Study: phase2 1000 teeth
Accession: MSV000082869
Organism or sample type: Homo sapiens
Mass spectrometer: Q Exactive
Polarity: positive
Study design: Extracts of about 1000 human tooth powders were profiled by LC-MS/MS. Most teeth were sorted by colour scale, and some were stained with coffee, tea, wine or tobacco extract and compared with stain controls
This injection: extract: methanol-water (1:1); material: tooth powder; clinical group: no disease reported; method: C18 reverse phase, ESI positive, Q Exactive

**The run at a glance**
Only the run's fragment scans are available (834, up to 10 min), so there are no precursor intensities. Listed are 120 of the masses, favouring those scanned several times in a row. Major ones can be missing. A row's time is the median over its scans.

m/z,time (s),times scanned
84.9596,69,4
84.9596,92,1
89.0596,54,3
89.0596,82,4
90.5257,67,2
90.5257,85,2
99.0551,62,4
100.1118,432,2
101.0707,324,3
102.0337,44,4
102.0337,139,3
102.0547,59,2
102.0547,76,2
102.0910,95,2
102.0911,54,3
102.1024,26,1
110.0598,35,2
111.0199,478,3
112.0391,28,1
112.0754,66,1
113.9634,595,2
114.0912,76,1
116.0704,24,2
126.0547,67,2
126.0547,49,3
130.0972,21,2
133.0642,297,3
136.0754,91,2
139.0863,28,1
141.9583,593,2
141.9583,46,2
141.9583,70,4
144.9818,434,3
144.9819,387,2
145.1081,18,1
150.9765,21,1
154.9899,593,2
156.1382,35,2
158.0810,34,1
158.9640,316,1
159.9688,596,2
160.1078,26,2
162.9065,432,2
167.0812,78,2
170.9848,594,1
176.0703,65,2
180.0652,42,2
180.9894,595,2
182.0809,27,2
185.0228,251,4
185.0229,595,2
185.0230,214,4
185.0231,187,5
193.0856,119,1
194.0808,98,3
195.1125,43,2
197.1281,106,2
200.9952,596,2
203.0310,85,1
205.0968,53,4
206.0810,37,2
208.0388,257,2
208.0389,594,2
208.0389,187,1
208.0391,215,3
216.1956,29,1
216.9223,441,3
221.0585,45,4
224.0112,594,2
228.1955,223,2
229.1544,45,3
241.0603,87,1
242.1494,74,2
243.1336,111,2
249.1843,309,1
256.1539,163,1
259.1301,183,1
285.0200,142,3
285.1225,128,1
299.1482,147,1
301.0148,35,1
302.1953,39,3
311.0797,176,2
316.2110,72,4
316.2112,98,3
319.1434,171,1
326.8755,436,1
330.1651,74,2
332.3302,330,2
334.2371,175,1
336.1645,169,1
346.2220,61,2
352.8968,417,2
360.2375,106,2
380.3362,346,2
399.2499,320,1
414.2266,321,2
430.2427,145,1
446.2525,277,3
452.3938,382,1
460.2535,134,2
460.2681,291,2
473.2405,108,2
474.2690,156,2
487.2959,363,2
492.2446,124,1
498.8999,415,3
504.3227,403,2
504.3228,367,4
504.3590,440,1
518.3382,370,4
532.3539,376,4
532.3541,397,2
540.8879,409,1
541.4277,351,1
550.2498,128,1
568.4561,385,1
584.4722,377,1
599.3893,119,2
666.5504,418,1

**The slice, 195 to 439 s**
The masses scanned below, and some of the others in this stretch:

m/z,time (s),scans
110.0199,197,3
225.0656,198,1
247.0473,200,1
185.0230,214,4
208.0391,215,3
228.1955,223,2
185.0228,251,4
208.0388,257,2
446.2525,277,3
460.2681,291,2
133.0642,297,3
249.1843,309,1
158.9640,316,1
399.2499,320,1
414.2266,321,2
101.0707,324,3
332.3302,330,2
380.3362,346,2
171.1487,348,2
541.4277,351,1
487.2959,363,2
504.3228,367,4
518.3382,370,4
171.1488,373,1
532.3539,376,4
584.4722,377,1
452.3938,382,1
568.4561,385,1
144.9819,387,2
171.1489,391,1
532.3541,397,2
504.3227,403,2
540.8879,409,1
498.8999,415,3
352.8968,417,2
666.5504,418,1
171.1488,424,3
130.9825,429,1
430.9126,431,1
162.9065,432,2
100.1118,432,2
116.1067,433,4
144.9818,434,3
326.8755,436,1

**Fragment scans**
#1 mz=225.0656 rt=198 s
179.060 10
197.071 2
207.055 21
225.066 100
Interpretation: [M+H]+ of C13H8N2O2, probably phenazine-1-carboxylic acid, O=C(O)c1cccc2nc3ccccc3nc12. Class: Diazanaphthalenes.
Fragment ions:
- 179.060 C12H7N2+ loss of CH2O2
- 197.071 C12H9N2O+ loss of CO
- 207.055 C13H7N2O+ loss of H2O
- 225.066 C13H9N2O2+ precursor
Ranked candidates for C13H8N2O2 [M+H]+:
- phenazine-1-carboxylic acid, O=C(O)c1cccc2nc3ccccc3nc12: 0.90
- other: 0.10

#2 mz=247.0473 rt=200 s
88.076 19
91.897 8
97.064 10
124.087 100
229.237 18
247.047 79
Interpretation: Elutes with scan 1, and the two masses fit one molecule, C13H8N2O2, as [M+H]+ there and [M+Na]+ here. So this ion is probably C13H8N2NaO2+.

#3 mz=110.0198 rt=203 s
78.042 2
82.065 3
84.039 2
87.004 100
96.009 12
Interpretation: Reads as inorganic or metal-containing ion. A better scan would help confirm this.

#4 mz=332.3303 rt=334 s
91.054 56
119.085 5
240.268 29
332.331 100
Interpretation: [M]+ of C23H42N: Benzyl-dimethyl-tetradecylammonium, CCCCCCCCCCCCCC[N+](C)(C)Cc1ccccc1, or an isomer much like it. Class: Benzene and substituted derivatives.
Fragment ions:
- 91.054 C7H7+
- 119.085 C9H11+
- 240.268 C16H34N+ loss of C7H8
- 332.331 C23H42N+ precursor

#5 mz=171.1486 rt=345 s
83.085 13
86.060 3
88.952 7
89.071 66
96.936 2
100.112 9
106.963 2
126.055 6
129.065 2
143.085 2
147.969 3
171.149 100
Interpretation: Likely formula C9H18N2O ([M+H]+, ion C9H19N2O+).
Fragment ions:
- 83.085 C6H11+ loss of C3H8N2O
- 89.071 C3H9N2O+ loss of C6H10
- 100.112 C6H14N+ loss of C3H5NO
- 171.149 C9H19N2O+ precursor
Ranked candidates for C9H18N2O [M+H]+:
- 2-amino-N-cyclohexylpropanamide, CC(N)C(=O)NC1CCCCC1: 0.14
- 1-Cyclohexyl-3-ethylurea, CCNC(=O)NC1CCCCC1: 0.06
- other: 0.80

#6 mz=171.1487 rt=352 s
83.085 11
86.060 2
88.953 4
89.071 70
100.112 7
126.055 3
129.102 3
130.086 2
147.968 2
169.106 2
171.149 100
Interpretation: Likely formula C9H18N2O ([M+H]+, ion C9H19N2O+).
Fragment ions:
- 83.085 C6H11+ loss of C3H8N2O
- 89.071 C3H9N2O+ loss of C6H10
- 100.112 C6H14N+ loss of C3H5NO
- 171.149 C9H19N2O+ precursor
Ranked candidates for C9H18N2O [M+H]+:
- 2-amino-N-cyclohexylpropanamide, CC(N)C(=O)NC1CCCCC1: 0.08
- 2-(methylamino)-N-(1-methylcyclopentyl)acetamide, CNCC(=O)NC1(C)CCCC1: 0.04
- 1-Cyclohexyl-3-ethylurea, CCNC(=O)NC1CCCCC1: 0.04
- other: 0.84

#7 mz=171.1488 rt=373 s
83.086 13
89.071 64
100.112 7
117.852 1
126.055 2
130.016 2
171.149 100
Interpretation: Likely formula C9H18N2O ([M+H]+, ion C9H19N2O+).
Fragment ions:
- 83.086 C6H11+ loss of C3H8N2O
- 89.071 C3H9N2O+ loss of C6H10
- 100.112 C6H14N+ loss of C3H5NO
- 171.149 C9H19N2O+ precursor
Ranked candidates for C9H18N2O [M+H]+:
- 2-amino-N-cyclohexylpropanamide, CC(N)C(=O)NC1CCCCC1: 0.08
- 2-(methylamino)-N-(1-methylcyclopentyl)acetamide, CNCC(=O)NC1(C)CCCC1: 0.04
- 1-Cyclohexyl-3-ethylurea, CCNC(=O)NC1CCCCC1: 0.04
- other: 0.84

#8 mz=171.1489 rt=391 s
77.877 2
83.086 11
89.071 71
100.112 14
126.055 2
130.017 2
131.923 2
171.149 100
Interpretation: Likely formula C9H18N2O ([M+H]+, ion C9H19N2O+).
Fragment ions:
- 83.086 C6H11+ loss of C3H8N2O
- 89.071 C3H9N2O+ loss of C6H10
- 100.112 C6H14N+ loss of C3H5NO
- 171.149 C9H19N2O+ precursor
Ranked candidates for C9H18N2O [M+H]+:
- 1-Cyclohexyl-3-ethylurea, CCNC(=O)NC1CCCCC1: 0.24
- 2-amino-N-cyclohexylpropanamide, CC(N)C(=O)NC1CCCCC1: 0.07
- other: 0.69

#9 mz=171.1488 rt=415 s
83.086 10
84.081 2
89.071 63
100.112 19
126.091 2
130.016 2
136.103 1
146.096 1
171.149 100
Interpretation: Likely formula C9H18N2O ([M+H]+, ion C9H19N2O+).
Fragment ions:
- 83.086 C6H11+ loss of C3H8N2O
- 89.071 C3H9N2O+ loss of C6H10
- 100.112 C6H14N+ loss of C3H5NO
- 171.149 C9H19N2O+ precursor
Ranked candidates for C9H18N2O [M+H]+:
- 1-Cyclohexyl-3-ethylurea, CCNC(=O)NC1CCCCC1: 0.24
- 2-amino-N-cyclohexylpropanamide, CC(N)C(=O)NC1CCCCC1: 0.07
- other: 0.69

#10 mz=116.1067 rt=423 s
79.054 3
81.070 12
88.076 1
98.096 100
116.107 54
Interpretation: Ion formula C6H14NO+; adduct and structure open.
Fragment ions:
- 81.070 C6H9+ loss of H2O + NH3
- 98.096 C6H12N+ loss of H2O
- 116.107 C6H14NO+ precursor

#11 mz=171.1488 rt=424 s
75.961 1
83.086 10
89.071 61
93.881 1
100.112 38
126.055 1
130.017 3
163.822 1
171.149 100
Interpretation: Likely formula C9H18N2O ([M+H]+, ion C9H19N2O+).
Fragment ions:
- 83.086 C6H11+ loss of C3H8N2O
- 89.071 C3H9N2O+ loss of C6H10
- 100.112 C6H14N+ loss of C3H5NO
- 171.149 C9H19N2O+ precursor
Ranked candidates for C9H18N2O [M+H]+:
- 1-Cyclohexyl-3-ethylurea, CCNC(=O)NC1CCCCC1: 0.24
- 2-amino-N-cyclohexylpropanamide, CC(N)C(=O)NC1CCCCC1: 0.07
- other: 0.69

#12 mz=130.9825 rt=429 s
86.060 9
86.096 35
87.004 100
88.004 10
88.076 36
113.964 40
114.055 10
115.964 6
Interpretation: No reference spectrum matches. Formula: undetermined.

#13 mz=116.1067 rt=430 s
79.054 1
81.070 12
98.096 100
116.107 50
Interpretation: Ion formula C6H14NO+; adduct and structure open.
Fragment ions:
- 81.070 C6H9+ loss of H2O + NH3
- 98.096 C6H12N+ loss of H2O
- 116.107 C6H14NO+ precursor

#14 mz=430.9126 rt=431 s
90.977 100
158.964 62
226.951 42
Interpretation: Reads as salt cluster ion.

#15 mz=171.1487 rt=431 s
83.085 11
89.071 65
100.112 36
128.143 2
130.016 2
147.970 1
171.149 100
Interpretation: Likely formula C9H18N2O ([M+H]+, ion C9H19N2O+).
Fragment ions:
- 83.085 C6H11+ loss of C3H8N2O
- 89.071 C3H9N2O+ loss of C6H10
- 100.112 C6H14N+ loss of C3H5NO
- 171.149 C9H19N2O+ precursor
Ranked candidates for C9H18N2O [M+H]+:
- 1-Cyclohexyl-3-ethylurea, CCNC(=O)NC1CCCCC1: 0.24
- 2-amino-N-cyclohexylpropanamide, CC(N)C(=O)NC1CCCCC1: 0.07
- other: 0.69

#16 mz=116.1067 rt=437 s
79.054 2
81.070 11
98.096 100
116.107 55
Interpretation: Ion formula C6H14NO+; adduct and structure open.
Fragment ions:
- 81.070 C6H9+ loss of H2O + NH3
- 98.096 C6H12N+ loss of H2O
- 116.107 C6H14NO+ precursor

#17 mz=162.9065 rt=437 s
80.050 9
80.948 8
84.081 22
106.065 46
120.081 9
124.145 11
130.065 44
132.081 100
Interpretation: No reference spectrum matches. Formula: undetermined.

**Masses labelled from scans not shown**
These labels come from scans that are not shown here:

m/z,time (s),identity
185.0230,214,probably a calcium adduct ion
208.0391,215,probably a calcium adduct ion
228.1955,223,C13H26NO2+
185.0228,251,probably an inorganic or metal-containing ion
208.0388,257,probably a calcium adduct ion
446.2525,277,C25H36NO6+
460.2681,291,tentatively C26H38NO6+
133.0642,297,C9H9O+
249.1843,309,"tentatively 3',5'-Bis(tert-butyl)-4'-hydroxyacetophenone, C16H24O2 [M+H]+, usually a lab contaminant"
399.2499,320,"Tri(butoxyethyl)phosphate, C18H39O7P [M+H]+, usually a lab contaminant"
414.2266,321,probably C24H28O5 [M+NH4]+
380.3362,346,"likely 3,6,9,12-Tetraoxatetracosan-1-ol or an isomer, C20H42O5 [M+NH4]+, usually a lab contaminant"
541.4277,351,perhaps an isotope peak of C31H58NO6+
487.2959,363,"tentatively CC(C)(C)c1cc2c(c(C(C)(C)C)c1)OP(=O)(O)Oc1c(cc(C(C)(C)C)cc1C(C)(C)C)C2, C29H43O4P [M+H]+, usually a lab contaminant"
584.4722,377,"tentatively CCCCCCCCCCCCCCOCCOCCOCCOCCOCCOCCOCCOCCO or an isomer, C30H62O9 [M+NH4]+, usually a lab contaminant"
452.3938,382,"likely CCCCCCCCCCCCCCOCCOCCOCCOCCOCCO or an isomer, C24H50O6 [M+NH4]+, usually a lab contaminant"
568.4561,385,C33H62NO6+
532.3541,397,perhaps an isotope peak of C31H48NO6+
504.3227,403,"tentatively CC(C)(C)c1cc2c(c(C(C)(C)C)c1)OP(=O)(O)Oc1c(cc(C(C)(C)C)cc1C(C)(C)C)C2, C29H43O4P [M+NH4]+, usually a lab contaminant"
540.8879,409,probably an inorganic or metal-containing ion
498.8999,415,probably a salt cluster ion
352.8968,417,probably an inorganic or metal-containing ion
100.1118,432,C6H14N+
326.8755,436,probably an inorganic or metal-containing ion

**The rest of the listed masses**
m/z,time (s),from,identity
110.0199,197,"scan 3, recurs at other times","probably an inorganic or metal-containing ion (perhaps background, or a peak's tail)"
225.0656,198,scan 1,"likely phenazine-1-carboxylic acid, C13H8N2O2 [M+H]+"
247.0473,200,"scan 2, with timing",probably [M+Na]+ of the molecule that gives 225.0656 (likely phenazine-1-carboxylic acid)
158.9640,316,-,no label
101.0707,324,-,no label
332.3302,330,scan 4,"Benzyl-dimethyl-tetradecylammonium or an isomer, C23H42N [M]+, usually a lab contaminant"
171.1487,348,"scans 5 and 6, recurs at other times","probably C9H18N2O [M+H]+ (perhaps background, or a peak's tail)"
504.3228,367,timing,"probably [M+NH4]+ of the molecule that gives 487.2959 (C29H43O4P), usually a lab contaminant"
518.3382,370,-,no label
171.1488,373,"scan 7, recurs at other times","probably C9H18N2O [M+H]+ (perhaps background, or a peak's tail)"
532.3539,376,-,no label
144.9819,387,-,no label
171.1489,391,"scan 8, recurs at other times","probably C9H18N2O [M+H]+ (perhaps background, or a peak's tail)"
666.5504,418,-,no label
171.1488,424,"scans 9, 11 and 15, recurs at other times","probably C9H18N2O [M+H]+ (perhaps background, or a peak's tail)"
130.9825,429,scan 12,no label
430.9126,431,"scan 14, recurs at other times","probably a salt cluster ion (perhaps background, or a peak's tail)"
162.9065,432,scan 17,no label
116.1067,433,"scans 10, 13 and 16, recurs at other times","C6H14NO+ (perhaps background, or a peak's tail)"
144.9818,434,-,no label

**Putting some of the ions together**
- At 198 s, 2 masses probably come from one molecule, likely phenazine-1-carboxylic acid (C13H8N2O2): 225.0656 [M+H]+ and 247.0473 [M+Na]+.
- At 363 s, 2 masses probably come from one molecule, tentatively CC(C)(C)c1cc2c(c(C(C)(C)C)c1)OP(=O)(O)Oc1c(cc(C(C)(C)C)cc1C(C)(C)C)C2 (C29H43O4P), usually a lab contaminant: 487.2959 [M+H]+ and 504.3228 [M+NH4]+.